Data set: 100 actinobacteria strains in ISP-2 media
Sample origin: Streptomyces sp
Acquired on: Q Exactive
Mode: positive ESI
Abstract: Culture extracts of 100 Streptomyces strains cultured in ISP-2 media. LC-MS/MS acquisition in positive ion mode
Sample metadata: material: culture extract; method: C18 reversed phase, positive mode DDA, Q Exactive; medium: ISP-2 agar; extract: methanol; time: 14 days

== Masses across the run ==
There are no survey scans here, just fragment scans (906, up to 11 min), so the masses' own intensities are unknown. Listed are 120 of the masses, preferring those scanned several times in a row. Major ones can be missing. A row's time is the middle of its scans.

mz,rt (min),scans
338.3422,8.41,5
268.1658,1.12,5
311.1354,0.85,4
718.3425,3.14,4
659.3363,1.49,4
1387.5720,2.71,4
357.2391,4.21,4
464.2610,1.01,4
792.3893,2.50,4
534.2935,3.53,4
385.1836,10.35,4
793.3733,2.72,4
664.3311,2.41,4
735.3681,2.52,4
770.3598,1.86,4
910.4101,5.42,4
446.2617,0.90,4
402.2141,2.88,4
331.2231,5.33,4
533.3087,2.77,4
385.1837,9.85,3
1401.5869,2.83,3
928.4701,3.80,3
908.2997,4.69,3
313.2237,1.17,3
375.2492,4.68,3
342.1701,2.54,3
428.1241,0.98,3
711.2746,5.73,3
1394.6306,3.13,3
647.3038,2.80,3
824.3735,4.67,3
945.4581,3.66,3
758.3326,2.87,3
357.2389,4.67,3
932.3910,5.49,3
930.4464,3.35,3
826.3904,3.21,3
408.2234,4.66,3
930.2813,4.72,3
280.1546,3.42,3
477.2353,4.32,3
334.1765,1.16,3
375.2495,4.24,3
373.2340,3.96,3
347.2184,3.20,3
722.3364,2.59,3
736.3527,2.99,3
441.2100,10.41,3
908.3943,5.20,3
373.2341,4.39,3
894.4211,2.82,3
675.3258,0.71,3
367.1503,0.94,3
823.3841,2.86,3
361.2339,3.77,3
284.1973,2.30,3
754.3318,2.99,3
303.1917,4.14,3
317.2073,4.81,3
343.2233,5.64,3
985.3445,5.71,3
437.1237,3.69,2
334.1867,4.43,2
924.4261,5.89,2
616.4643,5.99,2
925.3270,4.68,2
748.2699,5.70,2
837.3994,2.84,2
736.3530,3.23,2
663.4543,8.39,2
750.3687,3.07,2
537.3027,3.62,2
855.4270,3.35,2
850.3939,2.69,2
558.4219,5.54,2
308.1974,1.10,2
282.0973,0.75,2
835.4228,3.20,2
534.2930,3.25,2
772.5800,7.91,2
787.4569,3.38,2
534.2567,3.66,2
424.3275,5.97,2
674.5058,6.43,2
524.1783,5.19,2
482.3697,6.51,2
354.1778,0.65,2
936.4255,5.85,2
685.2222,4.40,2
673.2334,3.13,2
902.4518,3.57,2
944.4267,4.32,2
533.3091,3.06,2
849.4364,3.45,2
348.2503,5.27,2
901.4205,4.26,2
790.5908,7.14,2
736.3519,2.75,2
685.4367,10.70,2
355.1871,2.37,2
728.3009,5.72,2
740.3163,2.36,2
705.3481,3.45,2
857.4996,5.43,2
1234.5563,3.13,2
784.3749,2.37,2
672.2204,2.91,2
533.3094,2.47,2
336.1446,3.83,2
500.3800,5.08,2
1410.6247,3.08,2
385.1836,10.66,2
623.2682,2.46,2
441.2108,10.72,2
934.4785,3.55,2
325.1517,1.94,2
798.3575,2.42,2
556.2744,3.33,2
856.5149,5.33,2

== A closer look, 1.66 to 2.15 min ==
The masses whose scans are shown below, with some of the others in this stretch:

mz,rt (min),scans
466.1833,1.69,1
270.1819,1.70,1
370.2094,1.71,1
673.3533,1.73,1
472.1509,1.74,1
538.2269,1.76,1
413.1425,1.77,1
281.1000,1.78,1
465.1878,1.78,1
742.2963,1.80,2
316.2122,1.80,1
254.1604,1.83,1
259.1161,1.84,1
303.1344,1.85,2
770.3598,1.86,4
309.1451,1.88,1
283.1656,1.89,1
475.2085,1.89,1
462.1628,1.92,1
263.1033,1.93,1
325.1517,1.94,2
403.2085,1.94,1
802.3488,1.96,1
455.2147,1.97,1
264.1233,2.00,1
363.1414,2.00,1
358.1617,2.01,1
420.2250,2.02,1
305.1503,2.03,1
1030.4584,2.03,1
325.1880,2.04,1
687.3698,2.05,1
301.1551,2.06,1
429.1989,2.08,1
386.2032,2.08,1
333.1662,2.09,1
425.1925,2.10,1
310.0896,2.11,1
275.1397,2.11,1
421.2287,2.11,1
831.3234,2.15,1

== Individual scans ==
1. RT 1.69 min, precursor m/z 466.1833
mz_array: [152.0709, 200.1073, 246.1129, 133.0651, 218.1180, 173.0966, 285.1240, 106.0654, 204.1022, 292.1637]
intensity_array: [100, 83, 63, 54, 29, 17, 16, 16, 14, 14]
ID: Low-mass fragments fit 152.0709 C8H10NO2+, 106.0654 C7H8N+. Ranked ion formulas (unconfirmed): C22H32N3O4S2+ 0.12; C24H29NNaO7+ 0.09.

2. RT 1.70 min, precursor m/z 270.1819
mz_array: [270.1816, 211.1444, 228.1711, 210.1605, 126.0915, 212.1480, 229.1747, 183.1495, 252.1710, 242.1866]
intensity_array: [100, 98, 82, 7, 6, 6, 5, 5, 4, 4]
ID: Likely formula C13H23N3O3 ([M+H]+, ion C13H24N3O3+).
Peaks: 126.0915: C7H12NO+; 183.1495: C10H19N2O+ (C3H5NO2 lost); 210.1605: C11H20N3O+ (C2H4O2 lost); 211.1444: C11H19N2O2+ (C2H5NO lost); 228.1711: C11H22N3O2+ (C2H2O lost); 252.1710: C13H22N3O2+ (H2O lost); 270.1816: C13H24N3O3+ (precursor)
Chance of each structure for C13H23N3O3 [M+H]+: 0.16 CC(=O)NCCCCC1NC(=O)C(C(C)C)NC1=O (in silico); 0.84 something else

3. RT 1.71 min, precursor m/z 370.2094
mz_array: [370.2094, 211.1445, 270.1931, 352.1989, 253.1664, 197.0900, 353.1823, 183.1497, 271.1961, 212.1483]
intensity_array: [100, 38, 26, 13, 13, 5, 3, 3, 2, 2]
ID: Likely formula C16H27N5O5 ([M+H]+, ion C16H28N5O5+).
Peaks: 183.1497: C10H19N2O+; 197.0900: C7H11N5O2+•; 211.1445: C11H19N2O2+; 253.1664: C12H21N4O2+; 270.1931: C12H24N5O2+; 352.1989: C16H26N5O4+ (H2O lost); 353.1823: C16H25N4O5+ (NH3 lost); 370.2094: C16H28N5O5+ (precursor)

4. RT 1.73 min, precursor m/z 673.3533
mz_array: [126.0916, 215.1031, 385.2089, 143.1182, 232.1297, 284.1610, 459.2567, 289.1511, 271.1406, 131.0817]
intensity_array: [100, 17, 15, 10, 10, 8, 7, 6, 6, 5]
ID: Low-mass fragments fit 143.1182 C7H15N2O+, 131.0817 C5H11N2O2+, 126.0916 C7H12NO+.

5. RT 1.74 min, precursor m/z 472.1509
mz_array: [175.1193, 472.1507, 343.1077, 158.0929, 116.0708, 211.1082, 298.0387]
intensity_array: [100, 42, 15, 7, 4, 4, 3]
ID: Ion formula probably C20H28Cl2N5O4+.
Peaks: 158.0929: C6H12N3O2+; 175.1193: C6H15N4O2+; 343.1077: C15H21Cl2N4O+; 472.1507: C20H28Cl2N5O4+ (precursor)
Chance of each structure for C20H27Cl2N5O4 [M+H]+: 0.13 N=C(N)NCCCC(NC(=O)C1CCCCC1C(=O)Nc1cc(Cl)cc(Cl)c1)C(=O)O (in silico); 0.87 something else

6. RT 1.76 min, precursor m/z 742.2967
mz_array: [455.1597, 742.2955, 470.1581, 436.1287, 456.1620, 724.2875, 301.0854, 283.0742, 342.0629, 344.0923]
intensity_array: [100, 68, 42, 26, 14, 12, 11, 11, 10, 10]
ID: Losses from the precursor: H2O to 724.2875. Ranked ion formulas (unconfirmed): C37H45FN3O12+ 0.80; C40H44N3O11+ 0.15. If right, neutral C37H44FN3O12, [M+H]+. Under C37H45FN3O12+: fragments: 724.2875 C37H43FN3O11+, 436.1287 C23H19FN3O5+, 342.0629 C14H13FNO8+, 301.0854 C20H13O3+.

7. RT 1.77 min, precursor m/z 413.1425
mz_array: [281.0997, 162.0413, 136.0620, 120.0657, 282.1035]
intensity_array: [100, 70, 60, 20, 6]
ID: N6-Threonylcarbamoyladenosine, C15H20N6O8, [M+H]+, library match (level 2). SMILES CC(O)C(NC(=O)Nc1ncnc2c1ncn2C1OC(CO)C(O)C1O)C(=O)O.
Peaks: 120.0657: C4H10NO3+ from *NC(C(=O)O)C(C)O; 136.0620: C5H6N5+ protonated adenine; 162.0413: C6H4N5O+; 281.0997: C10H13N6O4+ from *n1cnc2c(NC(=O)NC(C(=O)O)C(C)O)ncnc21

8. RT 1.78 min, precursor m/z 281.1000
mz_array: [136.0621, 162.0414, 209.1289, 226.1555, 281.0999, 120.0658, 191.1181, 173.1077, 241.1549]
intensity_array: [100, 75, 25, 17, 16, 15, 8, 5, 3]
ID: Likely formula C10H12N6O4 ([M+H]+, ion C10H13N6O4+).
Peaks: 120.0658: C4H10NO3+; 136.0621: C5H6N5+; 162.0414: C6H4N5O+; 281.0999: C10H13N6O4+ (precursor)
Chance of each structure for C10H12N6O4 [M+H]+: 0.37 3-hydroxy-2-(7H-purin-6-ylcarbamoylamino)butanoic acid, CC(O)C(NC(=O)Nc1ncnc2nc[nH]c12)C(=O)O; 0.63 something else

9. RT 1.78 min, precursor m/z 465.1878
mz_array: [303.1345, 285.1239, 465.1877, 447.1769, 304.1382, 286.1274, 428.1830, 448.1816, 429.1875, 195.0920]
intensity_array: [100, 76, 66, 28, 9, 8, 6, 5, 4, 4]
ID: Likely formula C22H28N2O9 ([M+H]+, ion C22H29N2O9+).
Peaks: 195.0920: C13H11N2+; 285.1239: C16H17N2O3+; 303.1345: C16H19N2O4+; 447.1769: C22H27N2O8+ (H2O lost); 465.1877: C22H29N2O9+ (precursor)

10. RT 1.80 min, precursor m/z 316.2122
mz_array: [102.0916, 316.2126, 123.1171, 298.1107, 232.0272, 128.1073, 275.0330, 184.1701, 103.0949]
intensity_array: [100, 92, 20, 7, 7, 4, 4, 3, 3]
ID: Likely formula C16H29NO5 ([M+H]+, ion C16H30NO5+). Likely class: Fatty Acyls.
Peaks: 102.0916: C5H12NO+; 123.1171: C9H15+; 316.2126: C16H30NO5+ (precursor)
Chance of each structure for C16H29NO5 [M+H]+: 0.11 COC(=O)CCC(=O)OCCN1C(C)(C)CC(O)CC1(C)C; 0.03 CC1(C)CC(OC(=O)CCCC(=O)O)CC(C)(C)N1CCO (in silico); 0.03 COC(=O)CCC(=O)OC1CC(C)(C)N(CCO)C(C)(C)C1 (in silico); 0.83 something else

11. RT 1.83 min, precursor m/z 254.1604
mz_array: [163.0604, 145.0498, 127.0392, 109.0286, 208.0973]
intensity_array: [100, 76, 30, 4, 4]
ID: Ion formula probably C10H24NO6+. Some main peaks are unassigned, so the spectrum may be mixed.

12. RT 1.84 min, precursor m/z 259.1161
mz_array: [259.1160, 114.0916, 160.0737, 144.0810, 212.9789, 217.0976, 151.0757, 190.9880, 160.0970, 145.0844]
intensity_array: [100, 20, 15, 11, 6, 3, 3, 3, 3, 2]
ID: Ion formula probably C10H20NaO6+. Another ion of the same compound would help confirm this.

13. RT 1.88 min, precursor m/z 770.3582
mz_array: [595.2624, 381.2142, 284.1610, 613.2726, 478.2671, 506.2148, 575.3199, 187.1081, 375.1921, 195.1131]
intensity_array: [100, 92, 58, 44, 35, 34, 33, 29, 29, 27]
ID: Unknown.

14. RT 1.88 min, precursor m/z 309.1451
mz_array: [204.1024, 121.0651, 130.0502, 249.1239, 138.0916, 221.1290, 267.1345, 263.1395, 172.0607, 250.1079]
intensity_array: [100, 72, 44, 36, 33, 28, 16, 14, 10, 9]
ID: Likely formula C15H20N2O5 ([M+H]+, ion C15H21N2O5+).
Peaks: 121.0651: C8H9O+; 130.0502: C5H8NO3+; 138.0916: C8H12NO+; 172.0607: C7H10NO4+; 204.1024: C12H14NO2+; 221.1290: C12H17N2O2+ (C3H4O3 lost); 249.1239: C13H17N2O3+ (C2H4O2 lost); 250.1079: C13H16NO4+ (C2H5NO lost); 263.1395: C14H19N2O3+ (CH2O2 lost); 267.1345: C13H19N2O4+ (C2H2O lost)
Chance of each structure for C15H20N2O5 [M+H]+: 0.15 CC(=O)NC(CCC(=O)NCCc1ccc(O)cc1)C(=O)O (in silico); 0.09 CC(=O)NC(CCC(=O)O)C(=O)NCCc1ccc(O)cc1; 0.76 something else

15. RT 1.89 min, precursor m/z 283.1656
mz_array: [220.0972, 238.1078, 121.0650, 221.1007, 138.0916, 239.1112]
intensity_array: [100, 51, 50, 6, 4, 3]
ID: The ion is C14H23N2O4+. A better scan would help confirm this.
Peaks: 121.0650: C8H9O+; 220.0972: C12H14NO3+; 238.1078: C12H16NO4+ (C2H7N lost)

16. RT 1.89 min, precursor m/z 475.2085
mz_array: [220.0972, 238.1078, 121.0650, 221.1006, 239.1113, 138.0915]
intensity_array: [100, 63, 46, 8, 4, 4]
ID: The ion at 238.1078 would be the monomer if this is a proton-bound dimer. Low-mass fragments fit 121.0650 C8H9O+. Ranked ion formulas (unconfirmed): C24H31N2O8+ 0.26.

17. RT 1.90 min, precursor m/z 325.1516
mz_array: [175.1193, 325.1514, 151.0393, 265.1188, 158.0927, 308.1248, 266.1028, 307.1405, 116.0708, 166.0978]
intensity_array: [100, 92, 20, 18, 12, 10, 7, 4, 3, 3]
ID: Likely formula C14H20N4O5 ([M+H]+, ion C14H21N4O5+).
Peaks: 151.0393: C8H7O3+; 158.0927: C6H12N3O2+; 175.1193: C6H15N4O2+; 265.1188: C13H17N2O4+ (CH4N2O lost); 266.1028: C13H16NO5+ (CH5N3 lost); 307.1405: C14H19N4O4+ (H2O lost); 308.1248: C14H18N3O5+ (NH3 lost); 325.1514: C14H21N4O5+ (precursor)

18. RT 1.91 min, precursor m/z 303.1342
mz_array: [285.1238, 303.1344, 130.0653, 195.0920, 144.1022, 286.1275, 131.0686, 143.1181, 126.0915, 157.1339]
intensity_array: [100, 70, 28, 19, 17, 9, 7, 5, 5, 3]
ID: Likely formula C16H18N2O4 ([M+H]+, ion C16H19N2O4+).
Peaks: 126.0915: C7H12NO+; 130.0653: C9H8N+; 144.1022: C7H14NO2+; 195.0920: C13H11N2+; 285.1238: C16H17N2O3+ (H2O lost); 303.1344: C16H19N2O4+ (precursor)
Chance of each structure for C16H18N2O4 [M+H]+: 0.53 Aspergillspin B, OCC(O)C(O)CC(O)c1nccc2c1[nH]c1ccccc12; 0.47 something else

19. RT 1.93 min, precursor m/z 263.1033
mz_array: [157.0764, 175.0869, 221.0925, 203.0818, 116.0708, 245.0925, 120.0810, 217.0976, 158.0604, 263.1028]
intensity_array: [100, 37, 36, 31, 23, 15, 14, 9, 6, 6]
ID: Likely formula C13H14N2O4 ([M+H]+, ion C13H15N2O4+). Likely class: Indoles and derivatives.
Peaks: 116.0708: C5H10NO2+; 120.0810: C8H10N+; 157.0764: C10H9N2+; 158.0604: C10H8NO+; 175.0869: C10H11N2O+ (C3H4O3 lost); 203.0818: C11H11N2O2+ (C2H4O2 lost); 217.0976: C12H13N2O2+ (CH2O2 lost); 221.0925: C11H13N2O3+ (C2H2O lost); 245.0925: C13H13N2O3+ (H2O lost); 263.1028: C13H15N2O4+ (precursor)
Chance of each structure for C13H14N2O4 [M+H]+: 0.40 CC(=O)N1C(C(=O)O)CC2(O)c3ccccc3NC12; 0.16 2-acetamido-3-(2-oxo-1,3-dihydroindol-3-yl)propanoic acid, CC(=O)NC(CC1C(=O)Nc2ccccc21)C(=O)O; 0.44 something else

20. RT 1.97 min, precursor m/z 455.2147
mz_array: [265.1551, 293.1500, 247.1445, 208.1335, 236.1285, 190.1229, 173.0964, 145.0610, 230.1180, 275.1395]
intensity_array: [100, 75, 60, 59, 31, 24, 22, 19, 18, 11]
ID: Likely formula C20H30N4O8 ([M+H]+, ion C20H31N4O8+). Likely class: Carboxylic acids and derivatives. A better scan would help confirm this.
Peaks: 145.0610: C5H9N2O3+; 173.0964: C12H13O+; 190.1229: C12H16NO+; 208.1335: C12H18NO2+; 230.1180: C14H16NO2+; 236.1285: C13H18NO3+; 247.1445: C14H19N2O2+; 265.1551: C14H21N2O3+; 275.1395: C15H19N2O3+; 293.1500: C15H21N2O4+
Chance of each structure for C20H30N4O8 [M+H]+: 0.15 CC(=O)N(O)CCCCC(NC(=O)C(CCCN)NC(=O)c1cccc(O)c1O)C(=O)O (in silico); 0.85 something else

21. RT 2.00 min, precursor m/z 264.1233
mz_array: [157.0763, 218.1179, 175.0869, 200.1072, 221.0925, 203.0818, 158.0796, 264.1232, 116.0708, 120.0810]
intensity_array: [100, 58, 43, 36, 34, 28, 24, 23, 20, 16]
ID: Ion formula probably C14H18NO4+. Some main peaks are unassigned, so the spectrum may be mixed.

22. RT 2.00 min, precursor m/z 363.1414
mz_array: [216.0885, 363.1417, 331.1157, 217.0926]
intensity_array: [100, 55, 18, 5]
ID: Losses from the precursor: CH4O to 331.1157.

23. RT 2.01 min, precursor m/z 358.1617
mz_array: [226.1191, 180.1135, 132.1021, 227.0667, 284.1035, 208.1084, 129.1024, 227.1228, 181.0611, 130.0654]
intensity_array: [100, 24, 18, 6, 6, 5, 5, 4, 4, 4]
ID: Likely formula C15H23N3O7 ([M+H]+, ion C15H24N3O7+).
Peaks: 129.1024: C6H13N2O+; 132.1021: C6H14NO2+; 180.1135: C9H14N3O+; 181.0611: C8H9N2O3+; 208.1084: C10H14N3O2+; 226.1191: C10H16N3O3+; 227.0667: C9H11N2O5+

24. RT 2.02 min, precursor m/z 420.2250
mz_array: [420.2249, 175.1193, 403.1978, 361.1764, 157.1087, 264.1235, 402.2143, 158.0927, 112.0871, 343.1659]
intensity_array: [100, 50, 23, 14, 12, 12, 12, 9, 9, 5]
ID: Likely formula C20H29N5O5 ([M+H]+, ion C20H30N5O5+). Likely class: Carboxylic acids and derivatives.
Peaks: 112.0871: C5H10N3+; 157.1087: C6H13N4O+; 158.0927: C6H12N3O2+; 175.1193: C6H15N4O2+; 264.1235: C14H18NO4+; 343.1659: C19H23N2O4+ (CH7N3O lost); 361.1764: C19H25N2O5+ (CH5N3 lost); 402.2143: C20H28N5O4+ (H2O lost); 403.1978: C20H27N4O5+ (NH3 lost); 420.2249: C20H30N5O5+ (precursor)

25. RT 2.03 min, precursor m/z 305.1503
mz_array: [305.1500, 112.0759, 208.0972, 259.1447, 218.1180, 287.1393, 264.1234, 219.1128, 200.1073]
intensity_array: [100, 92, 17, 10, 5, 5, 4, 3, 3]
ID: Likely formula C16H20N2O4 ([M+H]+, ion C16H21N2O4+).
Peaks: 112.0759: C6H10NO+; 208.0972: C11H14NO3+ (C5H7NO lost); 218.1180: C13H16NO2+ (C3H5NO2 lost); 259.1447: C15H19N2O2+ (CH2O2 lost); 264.1234: C14H18NO4+ (C2H3N lost); 287.1393: C16H19N2O3+ (H2O lost); 305.1500: C16H21N2O4+ (precursor)
Chance of each structure for C16H20N2O4 [M+H]+: 0.23 CC(=O)N1CCCC1C(=O)NC(Cc1ccccc1)C(=O)O; 0.04 CC(=O)NC(Cc1ccccc1)C(=O)N1CCCC1C(=O)O; 0.73 something else

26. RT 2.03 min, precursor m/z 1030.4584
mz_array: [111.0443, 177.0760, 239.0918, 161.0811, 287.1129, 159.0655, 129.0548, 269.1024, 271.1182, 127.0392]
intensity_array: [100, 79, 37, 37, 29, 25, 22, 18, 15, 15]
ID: Low-mass fragments fit 129.0548 C6H9O3+, 127.0392 C6H7O3+, 111.0443 C6H7O2+.

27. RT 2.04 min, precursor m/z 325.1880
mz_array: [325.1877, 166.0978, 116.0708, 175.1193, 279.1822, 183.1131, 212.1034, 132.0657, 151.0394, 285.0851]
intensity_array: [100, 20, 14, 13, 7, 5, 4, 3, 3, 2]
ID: Ion formula probably C15H25N4O4+. This spectrum alone may not be enough to confirm it.
Peaks: 116.0708: C5H10NO2+; 132.0657: C5H10NO3+; 151.0394: C8H7O3+; 166.0978: C8H12N3O+; 175.1193: C6H15N4O2+; 183.1131: C9H15N2O2+; 212.1034: C9H14N3O3+; 279.1822: C14H23N4O2+ (CH2O2 lost); 325.1877: C15H25N4O4+ (precursor)

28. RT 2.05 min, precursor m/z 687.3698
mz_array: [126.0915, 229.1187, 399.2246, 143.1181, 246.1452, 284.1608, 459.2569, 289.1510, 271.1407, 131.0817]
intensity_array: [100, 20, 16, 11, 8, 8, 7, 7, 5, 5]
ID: Low-mass fragments fit 143.1181 C7H15N2O+, 126.0915 C7H12NO+.

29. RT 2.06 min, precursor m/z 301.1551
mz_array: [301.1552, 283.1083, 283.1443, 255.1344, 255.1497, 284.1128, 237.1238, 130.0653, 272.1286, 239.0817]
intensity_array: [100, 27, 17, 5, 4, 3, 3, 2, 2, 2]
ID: Ion formula probably C17H21N2O3+.

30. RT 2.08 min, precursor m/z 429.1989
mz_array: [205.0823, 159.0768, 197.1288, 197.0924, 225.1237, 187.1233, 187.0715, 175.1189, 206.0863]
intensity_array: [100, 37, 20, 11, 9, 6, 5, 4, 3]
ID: Likely formula C18H28N4O8 ([M+H]+, ion C18H29N4O8+).
Peaks: 159.0768: C6H11N2O3+; 187.0715: C7H11N2O4+; 187.1233: C12H15N2+; 197.0924: C9H13N2O3+; 197.1288: C10H17N2O2+; 205.0823: C7H13N2O5+; 225.1237: C11H17N2O3+

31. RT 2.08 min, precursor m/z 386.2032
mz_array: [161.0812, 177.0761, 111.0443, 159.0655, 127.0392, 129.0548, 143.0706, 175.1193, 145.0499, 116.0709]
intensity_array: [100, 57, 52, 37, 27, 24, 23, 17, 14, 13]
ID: Low-mass fragments fit 143.0706 C7H11O3+, 129.0548 C6H9O3+, 127.0392 C6H7O3+, 116.0709 C5H10NO2+, 111.0443 C6H7O2+. Ranked ion formulas (unconfirmed): C15H32NO10+ 0.29.

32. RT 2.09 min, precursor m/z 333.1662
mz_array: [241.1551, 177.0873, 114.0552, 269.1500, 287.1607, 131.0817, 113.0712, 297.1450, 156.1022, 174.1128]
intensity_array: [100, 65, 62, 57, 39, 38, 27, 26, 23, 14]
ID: Likely formula C14H24N2O7 ([M+H]+, ion C14H25N2O7+).
Peaks: 113.0712: C5H9N2O+; 114.0552: C5H8NO2+; 131.0817: C5H11N2O2+; 156.1022: C8H14NO2+; 174.1128: C8H16NO3+; 177.0873: C6H13N2O4+; 241.1551: C12H21N2O3+ (C2H4O4 lost); 269.1500: C13H21N2O4+ (CH2O2 + H2O lost); 287.1607: C13H23N2O5+ (CH2O2 lost); 297.1450: C14H21N2O5+ (2 H2O lost)

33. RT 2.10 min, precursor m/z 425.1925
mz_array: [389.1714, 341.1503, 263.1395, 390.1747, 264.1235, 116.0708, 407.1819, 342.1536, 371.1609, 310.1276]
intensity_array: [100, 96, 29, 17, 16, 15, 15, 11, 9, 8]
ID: Likely formula C20H28N2O8 ([M+H]+, ion C20H29N2O8+).
Peaks: 116.0708: C5H10NO2+; 263.1395: C14H19N2O3+; 264.1235: C14H18NO4+; 310.1276: C15H20NO6+; 341.1503: C19H21N2O4+; 371.1609: C20H23N2O5+ (3 H2O lost); 389.1714: C20H25N2O6+ (2 H2O lost); 407.1819: C20H27N2O7+ (H2O lost)
Chance of each structure for C20H28N2O8 [M+H]+: 0.16 O=C(CNC(Cc1ccccc1)C(=O)N1CCCC1C(=O)O)C(O)C(O)C(O)CO (in silico); 0.03 O=C(O)C1CCCN1C(=O)C(Cc1ccccc1)NCC1(O)OC(CO)C(O)C1O (in silico); 0.81 something else

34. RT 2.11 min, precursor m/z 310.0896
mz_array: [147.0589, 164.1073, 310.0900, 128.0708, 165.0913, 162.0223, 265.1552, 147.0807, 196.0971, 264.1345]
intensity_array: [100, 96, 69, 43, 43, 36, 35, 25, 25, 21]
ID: Likely formula C10H19N3O4S2 ([M+H]+, ion C10H20N3O4S2+). A better scan would help confirm this.
Peaks: 128.0708: C6H10NO2+; 147.0589: C5H11N2OS+; 162.0223: C5H8NO3S+; 164.1073: C10H14NO+; 196.0971: C10H14NO3+; 310.0900: C10H20N3O4S2+ (precursor)
Chance of each structure for C10H19N3O4S2 [M+H]+: 0.10 CC(=O)NC(CSSCCNC(=O)CCN)C(=O)O (in silico); 0.90 something else

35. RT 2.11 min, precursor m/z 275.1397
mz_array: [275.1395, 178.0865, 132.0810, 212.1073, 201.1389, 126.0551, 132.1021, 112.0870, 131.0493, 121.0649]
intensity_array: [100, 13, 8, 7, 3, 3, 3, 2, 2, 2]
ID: Ion formula probably C15H19N2O3+.
Peaks: 121.0649: C8H9O+; 126.0551: C6H8NO2+; 131.0493: C9H7O+; 132.0810: C9H10N+; 132.1021: C6H14NO2+; 178.0865: C10H12NO2+ (C5H7NO lost); 201.1389: C13H17N2+ (C2H2O3 lost); 212.1073: C14H14NO+ (CH5NO2 lost); 275.1395: C15H19N2O3+ (precursor)

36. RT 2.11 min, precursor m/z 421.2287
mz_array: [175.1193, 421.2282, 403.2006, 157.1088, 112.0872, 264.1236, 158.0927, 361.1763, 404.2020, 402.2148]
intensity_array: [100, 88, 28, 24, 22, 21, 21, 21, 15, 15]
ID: Losses from the precursor: NH3 to 404.2020. Ranked ion formulas (unconfirmed): C17H33N4O8+ 0.63. Under C17H33N4O8+: peaks explained: 404.2020 C17H30N3O8+, 264.1236 C14H18NO4+, 175.1193 C6H15N4O2+, 158.0927 C6H12N3O2+, 157.1088 C6H13N4O+, 112.0872 C5H10N3+.

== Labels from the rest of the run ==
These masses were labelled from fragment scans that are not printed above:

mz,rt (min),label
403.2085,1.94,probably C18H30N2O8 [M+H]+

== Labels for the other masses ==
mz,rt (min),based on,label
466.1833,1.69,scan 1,unassigned
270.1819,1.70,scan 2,probably C13H23N3O3 [M+H]+
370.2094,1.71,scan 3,probably C16H27N5O5 [M+H]+
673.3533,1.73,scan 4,unassigned
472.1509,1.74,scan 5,tentatively C20H28Cl2N5O4+
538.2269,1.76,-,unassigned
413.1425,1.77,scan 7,"putatively N6-Threonylcarbamoyladenosine, C15H20N6O8 [M+H]+"
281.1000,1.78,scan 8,probably C10H12N6O4 [M+H]+
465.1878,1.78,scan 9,probably C22H28N2O9 [M+H]+
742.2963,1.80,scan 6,unassigned
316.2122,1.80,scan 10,probably C16H29NO5 [M+H]+
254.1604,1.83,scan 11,tentatively C10H24NO6+ (the spectrum may be mixed)
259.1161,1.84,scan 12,tentatively C10H20NaO6+
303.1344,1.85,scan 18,probably C16H18N2O4 [M+H]+
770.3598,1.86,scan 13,unassigned
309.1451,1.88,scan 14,probably C15H20N2O5 [M+H]+
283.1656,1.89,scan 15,probably C14H23N2O4+
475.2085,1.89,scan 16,unassigned
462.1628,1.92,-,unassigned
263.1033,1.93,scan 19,probably C13H14N2O4 [M+H]+
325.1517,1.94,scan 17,probably C14H20N4O5 [M+H]+
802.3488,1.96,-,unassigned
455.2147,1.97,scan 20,probably C20H30N4O8 [M+H]+
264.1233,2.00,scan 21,tentatively C14H18NO4+ (the spectrum may be mixed)
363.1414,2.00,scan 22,unassigned
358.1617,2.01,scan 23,probably C15H23N3O7 [M+H]+
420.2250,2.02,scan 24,probably C20H29N5O5 [M+H]+
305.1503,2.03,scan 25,probably C16H20N2O4 [M+H]+
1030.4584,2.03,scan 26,unassigned
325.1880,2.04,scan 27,tentatively C15H25N4O4+
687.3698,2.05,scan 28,unassigned
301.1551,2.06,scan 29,tentatively C17H21N2O3+
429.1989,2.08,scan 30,probably C18H28N4O8 [M+H]+
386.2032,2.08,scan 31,unassigned
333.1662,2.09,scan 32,probably C14H24N2O7 [M+H]+
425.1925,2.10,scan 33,probably C20H28N2O8 [M+H]+
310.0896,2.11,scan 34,probably C10H19N3O4S2 [M+H]+
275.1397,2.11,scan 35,tentatively C15H19N2O3+
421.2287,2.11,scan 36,unassigned
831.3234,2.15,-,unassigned